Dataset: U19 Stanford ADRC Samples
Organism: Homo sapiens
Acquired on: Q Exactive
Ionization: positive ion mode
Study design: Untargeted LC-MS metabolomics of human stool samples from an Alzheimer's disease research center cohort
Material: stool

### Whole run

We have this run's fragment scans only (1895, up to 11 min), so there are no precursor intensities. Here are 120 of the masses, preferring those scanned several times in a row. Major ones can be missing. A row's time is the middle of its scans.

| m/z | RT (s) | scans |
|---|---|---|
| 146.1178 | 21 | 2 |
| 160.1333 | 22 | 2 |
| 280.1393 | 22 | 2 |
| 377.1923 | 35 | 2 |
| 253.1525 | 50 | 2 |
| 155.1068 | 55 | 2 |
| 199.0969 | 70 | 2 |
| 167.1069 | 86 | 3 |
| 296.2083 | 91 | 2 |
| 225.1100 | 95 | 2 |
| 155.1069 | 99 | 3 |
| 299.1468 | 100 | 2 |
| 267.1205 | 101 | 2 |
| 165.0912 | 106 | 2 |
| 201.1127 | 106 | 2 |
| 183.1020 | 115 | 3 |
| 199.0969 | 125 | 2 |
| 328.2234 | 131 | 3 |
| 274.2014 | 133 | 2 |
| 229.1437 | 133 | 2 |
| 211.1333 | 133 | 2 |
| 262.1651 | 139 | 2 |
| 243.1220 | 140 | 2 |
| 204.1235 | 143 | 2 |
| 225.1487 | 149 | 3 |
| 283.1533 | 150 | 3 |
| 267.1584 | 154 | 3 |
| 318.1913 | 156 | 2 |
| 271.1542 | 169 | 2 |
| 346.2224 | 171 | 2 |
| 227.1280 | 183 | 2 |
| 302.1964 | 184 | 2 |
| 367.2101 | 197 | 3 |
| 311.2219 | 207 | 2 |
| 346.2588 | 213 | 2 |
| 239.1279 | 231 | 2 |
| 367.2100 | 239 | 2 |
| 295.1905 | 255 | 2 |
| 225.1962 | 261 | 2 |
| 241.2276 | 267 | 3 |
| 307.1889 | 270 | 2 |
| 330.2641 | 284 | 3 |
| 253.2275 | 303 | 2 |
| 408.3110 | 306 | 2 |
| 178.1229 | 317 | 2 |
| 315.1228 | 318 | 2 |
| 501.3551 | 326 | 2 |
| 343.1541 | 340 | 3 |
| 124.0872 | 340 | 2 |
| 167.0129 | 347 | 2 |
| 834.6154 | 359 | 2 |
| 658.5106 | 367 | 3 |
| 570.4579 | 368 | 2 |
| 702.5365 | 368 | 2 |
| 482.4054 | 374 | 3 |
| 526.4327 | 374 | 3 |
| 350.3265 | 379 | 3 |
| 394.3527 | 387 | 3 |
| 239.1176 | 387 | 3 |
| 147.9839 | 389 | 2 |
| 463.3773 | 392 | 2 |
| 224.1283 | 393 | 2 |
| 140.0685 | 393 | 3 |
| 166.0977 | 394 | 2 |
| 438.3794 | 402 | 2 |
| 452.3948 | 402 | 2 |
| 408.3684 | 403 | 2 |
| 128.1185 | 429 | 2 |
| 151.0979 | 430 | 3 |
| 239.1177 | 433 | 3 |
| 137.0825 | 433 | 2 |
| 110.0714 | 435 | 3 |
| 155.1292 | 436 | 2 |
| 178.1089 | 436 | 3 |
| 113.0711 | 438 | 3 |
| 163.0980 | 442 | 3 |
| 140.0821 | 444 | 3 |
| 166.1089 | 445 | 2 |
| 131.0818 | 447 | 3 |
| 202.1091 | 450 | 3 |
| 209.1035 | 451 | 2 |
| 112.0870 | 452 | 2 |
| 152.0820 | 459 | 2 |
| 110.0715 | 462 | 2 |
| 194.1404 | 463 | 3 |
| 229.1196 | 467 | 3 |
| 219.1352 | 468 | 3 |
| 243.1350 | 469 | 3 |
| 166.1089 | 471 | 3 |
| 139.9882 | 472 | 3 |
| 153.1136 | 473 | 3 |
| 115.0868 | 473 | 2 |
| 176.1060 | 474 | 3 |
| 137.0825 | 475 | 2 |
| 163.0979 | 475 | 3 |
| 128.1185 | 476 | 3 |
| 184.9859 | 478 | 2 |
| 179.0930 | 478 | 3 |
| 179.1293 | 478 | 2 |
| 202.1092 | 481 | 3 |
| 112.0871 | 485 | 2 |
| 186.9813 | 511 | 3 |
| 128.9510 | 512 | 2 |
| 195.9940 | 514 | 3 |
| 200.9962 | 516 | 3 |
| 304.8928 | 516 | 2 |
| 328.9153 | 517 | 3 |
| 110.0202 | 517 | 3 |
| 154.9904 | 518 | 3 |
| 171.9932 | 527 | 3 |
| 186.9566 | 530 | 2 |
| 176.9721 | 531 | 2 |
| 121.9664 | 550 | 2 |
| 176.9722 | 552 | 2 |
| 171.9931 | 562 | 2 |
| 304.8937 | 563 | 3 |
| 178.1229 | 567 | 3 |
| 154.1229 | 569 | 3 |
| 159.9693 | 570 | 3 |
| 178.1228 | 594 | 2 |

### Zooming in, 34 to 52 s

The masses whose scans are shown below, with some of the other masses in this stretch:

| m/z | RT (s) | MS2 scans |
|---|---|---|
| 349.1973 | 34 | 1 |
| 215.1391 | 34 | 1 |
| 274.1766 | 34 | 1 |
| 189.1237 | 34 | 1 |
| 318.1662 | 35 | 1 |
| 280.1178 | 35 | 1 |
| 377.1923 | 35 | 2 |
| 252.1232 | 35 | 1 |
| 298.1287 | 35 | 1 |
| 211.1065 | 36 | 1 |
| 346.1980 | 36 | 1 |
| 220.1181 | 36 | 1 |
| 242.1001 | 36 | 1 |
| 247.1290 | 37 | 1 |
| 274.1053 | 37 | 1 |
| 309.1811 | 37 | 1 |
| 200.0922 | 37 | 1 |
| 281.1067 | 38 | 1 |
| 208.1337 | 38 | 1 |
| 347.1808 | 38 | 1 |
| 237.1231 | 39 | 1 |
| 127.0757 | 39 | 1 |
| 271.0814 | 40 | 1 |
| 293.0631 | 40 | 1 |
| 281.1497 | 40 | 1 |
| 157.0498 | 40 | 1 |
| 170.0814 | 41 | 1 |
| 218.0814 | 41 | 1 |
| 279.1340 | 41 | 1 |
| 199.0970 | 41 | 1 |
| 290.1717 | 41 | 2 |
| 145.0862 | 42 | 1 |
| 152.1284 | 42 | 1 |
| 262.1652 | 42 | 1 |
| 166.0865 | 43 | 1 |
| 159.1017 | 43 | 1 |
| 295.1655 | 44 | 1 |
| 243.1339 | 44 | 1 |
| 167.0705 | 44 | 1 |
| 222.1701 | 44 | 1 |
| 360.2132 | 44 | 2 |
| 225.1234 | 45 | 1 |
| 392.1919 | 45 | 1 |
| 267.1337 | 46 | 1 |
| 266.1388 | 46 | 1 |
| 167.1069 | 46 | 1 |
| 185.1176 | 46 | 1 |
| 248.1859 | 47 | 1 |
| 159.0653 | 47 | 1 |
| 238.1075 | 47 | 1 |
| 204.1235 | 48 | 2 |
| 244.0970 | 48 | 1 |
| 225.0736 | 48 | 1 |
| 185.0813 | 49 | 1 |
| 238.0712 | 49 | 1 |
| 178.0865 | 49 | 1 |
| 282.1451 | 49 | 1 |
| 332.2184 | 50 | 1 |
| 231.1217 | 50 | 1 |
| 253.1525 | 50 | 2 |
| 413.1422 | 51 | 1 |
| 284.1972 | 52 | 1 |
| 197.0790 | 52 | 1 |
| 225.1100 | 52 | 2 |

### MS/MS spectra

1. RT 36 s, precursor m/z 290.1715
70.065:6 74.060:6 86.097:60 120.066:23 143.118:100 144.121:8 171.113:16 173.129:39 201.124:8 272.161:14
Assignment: C12H24N3O5+; most likely C12H23N3O5 as [M+H]+. No structure assigned. Likely class: Carboxylic acids and derivatives.
Ranked candidates for C12H23N3O5 [M+H]+: Leu-Ser-Ala, CC(C)CC(N)C(=O)NC(CO)C(=O)NC(C)C(=O)O (8%) | Ser-Leu-Ala, CC(C)CC(NC(=O)C(N)CO)C(=O)NC(C)C(=O)O (7%) | Gly-Leu-Thr, CC(C)CC(NC(=O)CN)C(=O)NC(C(=O)O)C(C)O (6%) | none of these (79%)
Fragment ions: 70.065 = C4H8N+ | 74.060 = C3H8NO+ | 86.097 = C5H12N+ | 120.066 = C4H10NO3+ | 143.118 = C7H15N2O+ | 171.113 = C8H15N2O2+ | 173.129 = C8H17N2O2+ | 201.124 = C9H17N2O3+ | 272.161 = C12H22N3O4+

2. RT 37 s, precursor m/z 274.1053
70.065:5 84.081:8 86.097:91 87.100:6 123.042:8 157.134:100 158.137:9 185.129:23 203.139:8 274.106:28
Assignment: Ion formula C13H17NNaO4+; adduct and structure open. Another ion of the same compound would help confirm this. Some main peaks are unassigned, so the spectrum may be mixed.

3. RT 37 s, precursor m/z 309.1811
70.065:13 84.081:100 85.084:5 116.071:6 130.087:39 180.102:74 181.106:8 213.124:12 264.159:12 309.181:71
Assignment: Ion formula probably C16H25N2O4+.
Fragment ions: 70.065 = C4H8N+ | 84.081 = C5H10N+ | 116.071 = C5H10NO2+ | 130.087 = C6H12NO2+ | 180.102 = C10H14NO2+ | 213.124 = C10H17N2O3+ | 264.159 = C15H22NO3+ | 309.181 = precursor

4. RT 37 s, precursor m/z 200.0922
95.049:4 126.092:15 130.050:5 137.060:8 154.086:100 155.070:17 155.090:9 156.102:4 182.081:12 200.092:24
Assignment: Ion formula C9H14NO4+; adduct and structure open.
Fragment ions: 95.049 = C6H7O+ | 126.092 = C7H12NO+ | 130.050 = C5H8NO3+ | 137.060 = C8H9O2+ | 154.086 = C8H12NO2+ | 155.070 = C8H11O3+ | 156.102 = C8H14NO2+ | 182.081 = C9H12NO3+ | 200.092 = precursor

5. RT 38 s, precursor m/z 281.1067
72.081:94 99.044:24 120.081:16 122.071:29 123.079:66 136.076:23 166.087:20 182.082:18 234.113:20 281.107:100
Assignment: Ion formula probably C12H17N4O2S+.
Ranked candidates: Cc1ncc(Cn2c(C)c(CCO)sc2=O)c(N)n1 as [M+H]+ (19%) | Cc1ncc(C[n+]2csc(C(O)CO)c2C)c(N)n1 as [M]+ (4%) | Cc1ncc(C[n+]2csc(CC(O)O)c2C)c(N)n1 as [M]+ (in silico) (4%) | none of these (73%)
Fragment ions: 72.081 = C4H10N+ | 99.044 = C5H7O2+ | 120.081 = C8H10N+ | 122.071 = C6H8N3+ | 123.079 = C6H9N3+• | 136.076 = C8H10NO+ | 166.087 = C9H12NO2+ | 281.107 = precursor

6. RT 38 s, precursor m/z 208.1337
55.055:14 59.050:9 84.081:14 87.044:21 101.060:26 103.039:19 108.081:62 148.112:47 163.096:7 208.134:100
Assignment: Ion formula C12H18NO2+; adduct and structure open.
Fragment ions: 55.055 = C4H7+ | 59.050 = C3H7O+ | 84.081 = C5H10N+ | 87.044 = C4H7O2+ | 101.060 = C5H9O2+ | 108.081 = C7H10N+ | 148.112 = C10H14N+ | 208.134 = precursor

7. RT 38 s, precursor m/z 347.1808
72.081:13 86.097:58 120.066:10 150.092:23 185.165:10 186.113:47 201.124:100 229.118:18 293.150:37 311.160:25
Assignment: C15H27N2O7+; most likely C15H26N2O7 as [M+H]+. No structure assigned.
Fragment ions: 72.081 = C4H10N+ | 86.097 = C5H12N+ | 120.066 = C4H10NO3+ | 150.092 = C9H12NO+ | 185.165 = C10H21N2O+ | 186.113 = C9H16NO3+ | 201.124 = C9H17N2O3+ | 229.118 = C10H17N2O4+ | 293.150 = C15H21N2O4+ | 311.160 = C15H23N2O5+

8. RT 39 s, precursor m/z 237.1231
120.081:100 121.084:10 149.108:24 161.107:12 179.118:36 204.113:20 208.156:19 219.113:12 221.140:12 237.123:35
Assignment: C12H17N2O3+; most likely C12H16N2O3 as [M+H]+. No structure assigned.
Fragment ions: 120.081 = C8H10N+ | 149.108 = C9H13N2+ | 161.107 = C10H13N2+ | 179.118 = C10H15N2O+ | 219.113 = C12H15N2O2+ | 237.123 = precursor

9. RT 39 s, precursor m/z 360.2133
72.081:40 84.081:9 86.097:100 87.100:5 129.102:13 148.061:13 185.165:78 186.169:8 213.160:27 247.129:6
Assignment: C16H30N3O6+; most likely C16H29N3O6 as [M+H]+. No structure assigned. Likely class: Polypeptides.
Ranked candidates for C16H29N3O6 [M+H]+: Leu-Val-Glu, CC(C)CC(N)C(=O)NC(C(=O)NC(CCC(=O)O)C(=O)O)C(C)C (18%) | Ile-Val-Glu, CCC(C)C(N)C(=O)NC(C(=O)NC(CCC(=O)O)C(=O)O)C(C)C (9%) | Val-Leu-Glu, CC(C)CC(NC(=O)C(N)C(C)C)C(=O)NC(CCC(=O)O)C(=O)O (4%) | none of these (69%)
Fragment ions: 72.081 = C4H10N+ | 84.081 = C5H10N+ | 86.097 = C5H12N+ | 129.102 = C6H13N2O+ | 148.061 = C5H10NO4+ | 185.165 = C10H21N2O+ | 213.160 = C11H21N2O2+ | 247.129 = C10H19N2O5+

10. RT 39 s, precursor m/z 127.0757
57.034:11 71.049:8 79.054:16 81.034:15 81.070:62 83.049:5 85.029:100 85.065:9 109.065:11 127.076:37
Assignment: Ion formula C7H11O2+; adduct and structure open.
Fragment ions: 57.034 = C3H5O+ | 71.049 = C4H7O+ | 79.054 = C6H7+ | 81.034 = C5H5O+ | 81.070 = C6H9+ | 83.049 = C5H7O+ | 85.029 = C4H5O2+ | 85.065 = C5H9O+ | 109.065 = C7H9O+ | 127.076 = precursor

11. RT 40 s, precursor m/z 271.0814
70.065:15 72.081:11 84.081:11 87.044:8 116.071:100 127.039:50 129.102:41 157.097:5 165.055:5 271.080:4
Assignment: By mass alone: 127.039 C6H7O3+, 116.071 C5H10NO2+, 87.044 C4H7O2+, 84.081 C5H10N+, 70.065 C4H8N+.

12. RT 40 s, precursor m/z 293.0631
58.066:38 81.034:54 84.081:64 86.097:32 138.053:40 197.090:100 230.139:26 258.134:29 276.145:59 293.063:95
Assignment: By mass alone: 86.097 C5H12N+, 84.081 C5H10N+, 81.034 C5H5O+, 58.066 C3H8N+.

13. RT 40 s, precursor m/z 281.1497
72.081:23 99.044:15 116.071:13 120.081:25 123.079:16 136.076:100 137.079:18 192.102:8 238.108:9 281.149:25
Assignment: C14H21N2O4+; most likely C14H20N2O4 as [M+H]+. No structure assigned. Likely class: Carboxylic acids and derivatives. A better scan would help confirm this.
Ranked candidates for C14H20N2O4 [M+H]+: Val-Tyr, CC(C)C(N)C(=O)NC(Cc1ccc(O)cc1)C(=O)O (13%) | Tyrosyl-Valine, CC(C)C(NC(=O)C(N)Cc1ccc(O)cc1)C(=O)O (6%) | none of these (81%)
Fragment ions: 72.081 = C4H10N+ | 99.044 = C5H7O2+ | 116.071 = C5H10NO2+ | 120.081 = C8H10N+ | 136.076 = C8H10NO+ | 192.102 = C11H14NO2+ | 238.108 = C12H16NO4+ | 281.149 = precursor

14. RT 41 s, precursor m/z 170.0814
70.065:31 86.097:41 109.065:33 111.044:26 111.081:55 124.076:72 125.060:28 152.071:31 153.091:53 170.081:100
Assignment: Ion formula C8H12NO3+; adduct and structure open.
Fragment ions: 70.065 = C4H8N+ | 86.097 = C5H12N+ | 109.065 = C7H9O+ | 111.044 = C6H7O2+ | 111.081 = C7H11O+ | 124.076 = C7H10NO+ | 125.060 = C7H9O2+ | 152.071 = C8H10NO2+ | 170.081 = precursor

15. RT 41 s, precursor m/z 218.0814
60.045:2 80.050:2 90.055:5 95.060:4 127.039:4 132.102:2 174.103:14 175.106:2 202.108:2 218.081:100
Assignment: By mass alone: 95.060 C5H7N2+, 80.050 C5H6N+, 60.045 C2H6NO+.

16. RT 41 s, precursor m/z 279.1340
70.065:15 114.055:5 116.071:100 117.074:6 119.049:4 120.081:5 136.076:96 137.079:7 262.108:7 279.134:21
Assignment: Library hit: tyrosyl-proline; C14H18N2O4; [M+H]+; NC(Cc1ccc(O)cc1)C(=O)N1CCCC1C(=O)O. A positional isomer or stereoisomer could give the same spectrum. Class: Carboxylic acids and derivatives.
Fragment ions: 70.065 = C4H8N+ pyrrolinium (proline/pyrrolidine immonium) | 114.055 = C5H8NO2+ | 116.071 = C5H10NO2+ | 119.049 = C8H7O+ | 120.081 = C8H10N+ phenylalanine immonium | 136.076 = C8H10NO+ tyrosine immonium | 262.108 = C14H16NO4+ | 279.134 = precursor

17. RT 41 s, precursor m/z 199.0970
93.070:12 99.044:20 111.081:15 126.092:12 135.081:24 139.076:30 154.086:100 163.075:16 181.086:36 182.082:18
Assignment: Ion formula C10H15O4+; adduct and structure open.
Fragment ions: 93.070 = C7H9+ | 99.044 = C5H7O2+ | 111.081 = C7H11O+ | 135.081 = C9H11O+ | 139.076 = C8H11O2+ | 163.075 = C10H11O2+ | 181.086 = C10H13O3+

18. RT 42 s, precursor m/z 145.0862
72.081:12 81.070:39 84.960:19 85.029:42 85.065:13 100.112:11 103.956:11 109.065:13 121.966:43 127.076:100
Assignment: C7H13O3+; most likely C7H12O3 as [M+H]+. No structure assigned.
Fragment ions: 81.070 = C6H9+ | 85.029 = C4H5O2+ | 85.065 = C5H9O+ | 109.065 = C7H9O+ | 127.076 = C7H11O2+

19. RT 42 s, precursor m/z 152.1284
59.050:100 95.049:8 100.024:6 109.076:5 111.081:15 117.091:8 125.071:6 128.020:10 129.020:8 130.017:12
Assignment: C6H18NO3+; most likely C6H14O3 as [M+NH4]+. No structure assigned. Likely class: Organooxygen compounds.
Ranked candidates for C6H14O3 [M+NH4]+: poly(propylene glycol) macromolecule, CC(O)COC(C)CO (11%) | 1,1'-oxydi-2-propanol, CC(O)COCC(C)O (7%) | none of these (82%)
Fragment ions: 59.050 = C3H7O+ | 117.091 = C6H13O2+

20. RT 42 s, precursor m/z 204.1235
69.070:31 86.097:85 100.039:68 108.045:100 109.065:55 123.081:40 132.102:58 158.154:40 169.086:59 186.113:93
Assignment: Ion formula C9H18NO4+; adduct and structure open.
Fragment ions: 69.070 = C5H9+ | 86.097 = C5H12N+ | 100.039 = C4H6NO2+ | 108.045 = C6H6NO+ | 109.065 = C7H9O+ | 123.081 = C8H11O+ | 132.102 = C6H14NO2+ | 169.086 = C9H13O3+ | 186.113 = C9H16NO3+

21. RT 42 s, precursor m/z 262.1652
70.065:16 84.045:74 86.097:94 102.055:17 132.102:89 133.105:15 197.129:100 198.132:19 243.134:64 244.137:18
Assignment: C12H24NO5+; most likely C12H23NO5 as [M+H]+. No structure assigned. A better scan would help confirm this.
Fragment ions: 70.065 = C4H8N+ | 84.045 = C4H6NO+ | 86.097 = C5H12N+ | 102.055 = C4H8NO2+ | 132.102 = C6H14NO2+

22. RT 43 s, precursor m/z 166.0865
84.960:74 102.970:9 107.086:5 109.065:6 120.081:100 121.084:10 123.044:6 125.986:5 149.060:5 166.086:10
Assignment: Likely Phenylalanine, NC(Cc1ccccc1)C(=O)O (C9H11NO2, [M+H]+).
Ranked candidates for C9H11NO2 [M+H]+: Phenylalanine, NC(Cc1ccccc1)C(=O)O (83%) | none of these (17%)
Fragment ions: 107.086 = C8H11+ | 109.065 = C7H9O+ | 120.081 = C8H10N+ phenylalanine immonium | 123.044 = C7H7O2+ | 149.060 = C9H9O2+ | 166.086 = precursor

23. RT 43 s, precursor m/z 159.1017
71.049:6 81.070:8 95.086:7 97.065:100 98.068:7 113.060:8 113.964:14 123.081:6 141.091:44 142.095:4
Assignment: Ion formula C8H15O3+; adduct and structure open.
Fragment ions: 71.049 = C4H7O+ | 81.070 = C6H9+ | 95.086 = C7H11+ | 97.065 = C6H9O+ | 113.060 = C6H9O2+ | 123.081 = C8H11O+ | 141.091 = C8H13O2+

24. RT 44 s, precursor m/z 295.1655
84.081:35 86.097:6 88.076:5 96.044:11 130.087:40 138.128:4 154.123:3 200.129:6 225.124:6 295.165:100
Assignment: Ion formula C15H23N2O4+; adduct and structure open. Likely class: Carboxylic acids and derivatives.
Fragment ions: 84.081 = C5H10N+ | 86.097 = C5H12N+ | 88.076 = C4H10NO+ | 96.044 = C5H6NO+ | 130.087 = C6H12NO2+ | 138.128 = C9H16N+ | 154.123 = C9H16NO+ | 200.129 = C10H18NO3+ | 225.124 = C11H17N2O3+ | 295.165 = precursor

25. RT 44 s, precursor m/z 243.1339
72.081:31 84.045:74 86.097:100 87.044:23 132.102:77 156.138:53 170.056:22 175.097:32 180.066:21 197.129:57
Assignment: Ion formula C11H19N2O4+; adduct and structure open.
Fragment ions: 72.081 = C4H10N+ | 84.045 = C4H6NO+ | 86.097 = C5H12N+ | 87.044 = C4H7O2+ | 132.102 = C6H14NO2+ | 156.138 = C9H18NO+ | 175.097 = C8H15O4+ | 180.066 = C9H10NO3+ | 197.129 = C10H17N2O2+

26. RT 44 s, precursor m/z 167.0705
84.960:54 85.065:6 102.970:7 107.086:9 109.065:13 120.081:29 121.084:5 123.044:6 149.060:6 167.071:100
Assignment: Losses from the precursor: H2O to 149.060. By mass alone: 123.044 C7H7O2+, 109.065 C7H9O+, 107.086 C8H11+, 85.065 C5H9O+.

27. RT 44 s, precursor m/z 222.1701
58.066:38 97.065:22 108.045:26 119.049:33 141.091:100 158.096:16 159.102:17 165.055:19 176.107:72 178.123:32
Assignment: Ion formula probably C10H24NO4+.

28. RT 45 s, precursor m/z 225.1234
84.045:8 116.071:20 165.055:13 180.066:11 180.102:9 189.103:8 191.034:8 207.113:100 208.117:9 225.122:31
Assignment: C11H17N2O3+; most likely C11H16N2O3 as [M+H]+. No structure assigned.
Fragment ions: 84.045 = C4H6NO+ | 116.071 = C5H10NO2+ | 165.055 = C9H9O3+ | 180.066 = C9H10NO3+ | 180.102 = C10H14NO2+ | 189.103 = C11H13N2O+ | 207.113 = C11H15N2O2+ | 225.122 = precursor

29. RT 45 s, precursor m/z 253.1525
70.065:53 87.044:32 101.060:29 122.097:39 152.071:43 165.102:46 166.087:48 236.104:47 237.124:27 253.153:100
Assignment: C11H22N2NaO3+; most likely C11H22N2O3 as [M+Na]+. No structure assigned. Likely class: Carboxylic acids and derivatives. A better scan would help confirm this.
Fragment ions: 70.065 = C4H8N+ | 87.044 = C4H7O2+ | 101.060 = C5H9O2+ | 122.097 = C8H12N+ | 152.071 = C8H10NO2+ | 165.102 = C9H13N2O+ | 166.087 = C9H12NO2+ | 253.153 = precursor

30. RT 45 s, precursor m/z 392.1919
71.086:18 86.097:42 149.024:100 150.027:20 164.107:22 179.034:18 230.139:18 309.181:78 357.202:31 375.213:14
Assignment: Ion formula probably C17H30NO9+. The call may need more than this one scan.
Fragment ions: 71.086 = C5H11+ | 149.024 = C8H5O3+ | 164.107 = C10H14NO+ | 179.034 = C9H7O4+ | 230.139 = C11H20NO4+

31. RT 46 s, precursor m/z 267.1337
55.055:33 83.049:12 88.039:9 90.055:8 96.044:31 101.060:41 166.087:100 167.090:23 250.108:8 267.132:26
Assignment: Ion formula probably C13H19N2O4+. Likely class: Carboxylic acids and derivatives. A better scan would help confirm this.
Fragment ions: 55.055 = C4H7+ | 83.049 = C5H7O+ | 88.039 = C3H6NO2+ | 90.055 = C3H8NO2+ | 96.044 = C5H6NO+ | 101.060 = C5H9O2+ | 166.087 = C9H12NO2+ | 250.108 = C13H16NO4+ | 267.132 = precursor

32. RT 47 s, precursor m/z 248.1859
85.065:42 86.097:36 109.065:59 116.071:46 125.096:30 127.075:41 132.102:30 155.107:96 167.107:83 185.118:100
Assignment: Ion formula C12H26NO4+; adduct and structure open.
Fragment ions: 85.065 = C5H9O+ | 109.065 = C7H9O+ | 125.096 = C8H13O+ | 127.075 = C7H11O2+ | 155.107 = C9H15O2+ | 167.107 = C10H15O2+ | 185.118 = C10H17O3+

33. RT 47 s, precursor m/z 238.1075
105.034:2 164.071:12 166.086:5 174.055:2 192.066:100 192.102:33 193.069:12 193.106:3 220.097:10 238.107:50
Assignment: C12H16NO4+; most likely C12H15NO4 as [M+H]+. No structure assigned.
Fragment ions: 164.071 = C9H10NO2+ | 166.086 = C9H12NO2+ | 192.066 = C10H10NO3+ | 192.102 = C11H14NO2+ | 220.097 = C12H14NO3+ | 238.107 = precursor

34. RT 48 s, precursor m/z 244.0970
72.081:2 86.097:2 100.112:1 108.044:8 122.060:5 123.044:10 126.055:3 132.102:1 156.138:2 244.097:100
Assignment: C14H14NO3+; most likely C14H13NO3 as [M+H]+. No structure assigned.
Fragment ions: 108.044 = C6H6NO+ | 122.060 = C7H8NO+ | 123.044 = C7H7O2+ | 126.055 = C6H8NO2+ | 244.097 = precursor

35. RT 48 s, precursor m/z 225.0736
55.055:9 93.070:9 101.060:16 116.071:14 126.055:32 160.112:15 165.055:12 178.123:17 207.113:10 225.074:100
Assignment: By mass alone: 116.071 C5H10NO2+, 101.060 C5H9O2+, 93.070 C7H9+, 55.055 C4H7+.

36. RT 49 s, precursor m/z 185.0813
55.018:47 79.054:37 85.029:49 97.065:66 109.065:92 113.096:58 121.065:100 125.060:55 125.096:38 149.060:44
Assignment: Ion formula C9H13O4+; adduct and structure open.
Fragment ions: 55.018 = C3H3O+ | 79.054 = C6H7+ | 85.029 = C4H5O2+ | 97.065 = C6H9O+ | 109.065 = C7H9O+ | 113.096 = C7H13O+ | 121.065 = C8H9O+ | 125.060 = C7H9O2+ | 149.060 = C9H9O2+

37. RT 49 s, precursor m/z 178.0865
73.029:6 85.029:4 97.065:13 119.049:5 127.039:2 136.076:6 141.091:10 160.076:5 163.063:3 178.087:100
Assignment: Ion formula C10H12NO2+; adduct and structure open.
Fragment ions: 73.029 = C3H5O2+ | 85.029 = C4H5O2+ | 97.065 = C6H9O+ | 119.049 = C8H7O+ | 136.076 = C8H10NO+ | 160.076 = C10H10NO+ | 163.063 = C9H9NO2+• | 178.087 = precursor

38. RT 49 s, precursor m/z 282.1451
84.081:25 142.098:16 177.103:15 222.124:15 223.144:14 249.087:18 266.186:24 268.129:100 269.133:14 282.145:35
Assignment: Losses from the precursor: C2H4O2 to 222.124. Formula candidates: C13H20N3O4+, score 0.81. Top candidate: [M+H]+ of C13H19N3O4. If C13H20N3O4+: fragments: 268.129 C12H18N3O4+, 223.144 C12H19N2O2+, 222.124 C11H16N3O2+, 177.103 C10H13N2O+, 142.098 C6H12N3O+, 84.081 C5H10N+.

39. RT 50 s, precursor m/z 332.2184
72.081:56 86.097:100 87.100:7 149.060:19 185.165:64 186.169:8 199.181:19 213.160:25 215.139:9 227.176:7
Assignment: C15H30N3O5+; most likely C15H29N3O5 as [M+H]+. No structure assigned.
Ranked candidates for C15H29N3O5 [M+H]+: Leu-Val-Thr, CC(C)CC(N)C(=O)NC(C(=O)NC(C(=O)O)C(C)O)C(C)C (9%) | Ile-Val-Thr, CCC(C)C(N)C(=O)NC(C(=O)NC(C(=O)O)C(C)O)C(C)C (3%) | none of these (88%)
Fragment ions: 72.081 = C4H10N+ | 86.097 = C5H12N+ | 149.060 = C9H9O2+ | 185.165 = C10H21N2O+ | 199.181 = C11H23N2O+ | 213.160 = C11H21N2O2+ | 215.139 = C10H19N2O3+ | 227.176 = C12H23N2O2+

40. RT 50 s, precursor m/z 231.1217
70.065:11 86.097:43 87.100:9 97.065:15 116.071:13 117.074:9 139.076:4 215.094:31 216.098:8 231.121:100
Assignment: C14H16NO2+; most likely C14H15NO2 as [M+H]+. No structure assigned. What was isolated is the M+1 isotope of that ion.

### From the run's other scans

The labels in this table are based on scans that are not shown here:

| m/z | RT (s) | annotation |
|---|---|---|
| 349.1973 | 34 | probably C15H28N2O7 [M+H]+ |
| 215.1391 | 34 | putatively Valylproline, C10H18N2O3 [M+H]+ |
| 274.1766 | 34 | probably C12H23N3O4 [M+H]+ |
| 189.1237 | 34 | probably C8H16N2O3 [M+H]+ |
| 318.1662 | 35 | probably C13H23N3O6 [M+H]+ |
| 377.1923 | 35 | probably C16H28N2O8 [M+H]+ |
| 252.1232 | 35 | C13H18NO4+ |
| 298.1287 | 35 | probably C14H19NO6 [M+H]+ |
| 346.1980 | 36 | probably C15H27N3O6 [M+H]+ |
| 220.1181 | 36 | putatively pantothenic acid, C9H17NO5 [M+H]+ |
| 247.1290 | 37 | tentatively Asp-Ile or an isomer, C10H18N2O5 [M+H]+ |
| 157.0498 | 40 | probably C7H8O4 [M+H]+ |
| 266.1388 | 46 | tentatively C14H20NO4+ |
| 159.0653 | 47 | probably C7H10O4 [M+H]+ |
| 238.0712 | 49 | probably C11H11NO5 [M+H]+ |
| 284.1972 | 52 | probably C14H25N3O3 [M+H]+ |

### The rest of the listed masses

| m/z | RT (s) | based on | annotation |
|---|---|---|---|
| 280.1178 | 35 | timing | probably [M+H-H2O]+ of the molecule that gives 298.1287 (C14H19NO6) |
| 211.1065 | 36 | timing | probably [M+Na]+ of the molecule that gives 189.1237 (C8H16N2O3) |
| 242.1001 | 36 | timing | probably [M+Na]+ of the molecule that gives 220.1181 (putatively pantothenic acid) |
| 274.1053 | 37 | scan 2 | probably C13H17NNaO4+ (the spectrum may be mixed) |
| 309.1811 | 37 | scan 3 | tentatively C16H25N2O4+ |
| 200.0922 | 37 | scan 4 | C9H14NO4+ |
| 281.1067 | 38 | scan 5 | tentatively C12H17N4O2S+ |
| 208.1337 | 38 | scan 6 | C12H18NO2+ |
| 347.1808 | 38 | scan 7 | probably C15H26N2O7 [M+H]+ |
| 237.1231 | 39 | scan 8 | probably C12H16N2O3 [M+H]+ |
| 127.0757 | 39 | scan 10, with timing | probably [M+H-H2O]+ of the molecule that gives 145.0862 (C7H12O3) |
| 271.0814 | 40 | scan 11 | unlabelled |
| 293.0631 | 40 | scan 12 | unlabelled |
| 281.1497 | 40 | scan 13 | probably C14H20N2O4 [M+H]+ |
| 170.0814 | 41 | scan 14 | C8H12NO3+ |
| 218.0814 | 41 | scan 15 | unlabelled |
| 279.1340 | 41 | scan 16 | putatively tyrosyl-proline, C14H18N2O4 [M+H]+ |
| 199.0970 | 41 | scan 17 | C10H15O4+ |
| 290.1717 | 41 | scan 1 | probably C12H23N3O5 [M+H]+ |
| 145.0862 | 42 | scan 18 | probably C7H12O3 [M+H]+ |
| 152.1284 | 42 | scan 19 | probably C6H14O3 [M+NH4]+ |
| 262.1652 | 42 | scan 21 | probably C12H23NO5 [M+H]+ |
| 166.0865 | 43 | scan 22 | likely Phenylalanine, C9H11NO2 [M+H]+ |
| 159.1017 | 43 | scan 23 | C8H15O3+ |
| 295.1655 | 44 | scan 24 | C15H23N2O4+ |
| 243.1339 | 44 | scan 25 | C11H19N2O4+ |
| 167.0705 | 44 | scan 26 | unlabelled |
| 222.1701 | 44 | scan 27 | tentatively C10H24NO4+ |
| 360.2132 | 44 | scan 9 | probably C16H29N3O6 [M+H]+ |
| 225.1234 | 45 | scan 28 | probably C11H16N2O3 [M+H]+ |
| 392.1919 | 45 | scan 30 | tentatively C17H30NO9+ |
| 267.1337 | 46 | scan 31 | tentatively C13H19N2O4+ |
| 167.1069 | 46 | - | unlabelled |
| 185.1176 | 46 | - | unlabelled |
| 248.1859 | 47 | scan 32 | C12H26NO4+ |
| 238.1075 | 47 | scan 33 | probably C12H15NO4 [M+H]+ |
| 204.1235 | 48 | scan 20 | C9H18NO4+ |
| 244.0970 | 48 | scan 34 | probably C14H13NO3 [M+H]+ |
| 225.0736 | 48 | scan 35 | unlabelled |
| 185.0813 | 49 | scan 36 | C9H13O4+ |
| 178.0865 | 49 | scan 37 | C10H12NO2+ |
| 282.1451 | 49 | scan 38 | unlabelled |
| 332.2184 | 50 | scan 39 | probably C15H29N3O5 [M+H]+ |
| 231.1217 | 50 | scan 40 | perhaps an isotope peak of C14H16NO2+ |
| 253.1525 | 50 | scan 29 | probably C11H22N2O3 [M+Na]+ |
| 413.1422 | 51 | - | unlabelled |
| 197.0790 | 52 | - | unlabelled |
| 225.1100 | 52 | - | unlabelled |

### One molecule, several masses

- At 34 s, 2 masses probably come from one molecule, C8H16N2O3: 189.1237 [M+H]+ and 211.1065 [M+Na]+.
- At 35 s, 2 masses probably come from one molecule, C14H19NO6: 298.1287 [M+H]+ and 280.1178 [M+H-H2O]+.
- At 36 s, 2 masses probably come from one molecule, putatively pantothenic acid (C9H17NO5): 220.1181 [M+H]+ and 242.1001 [M+Na]+.
- At 42 s, 2 masses probably come from one molecule, C7H12O3: 145.0862 [M+H]+ and 127.0757 [M+H-H2O]+.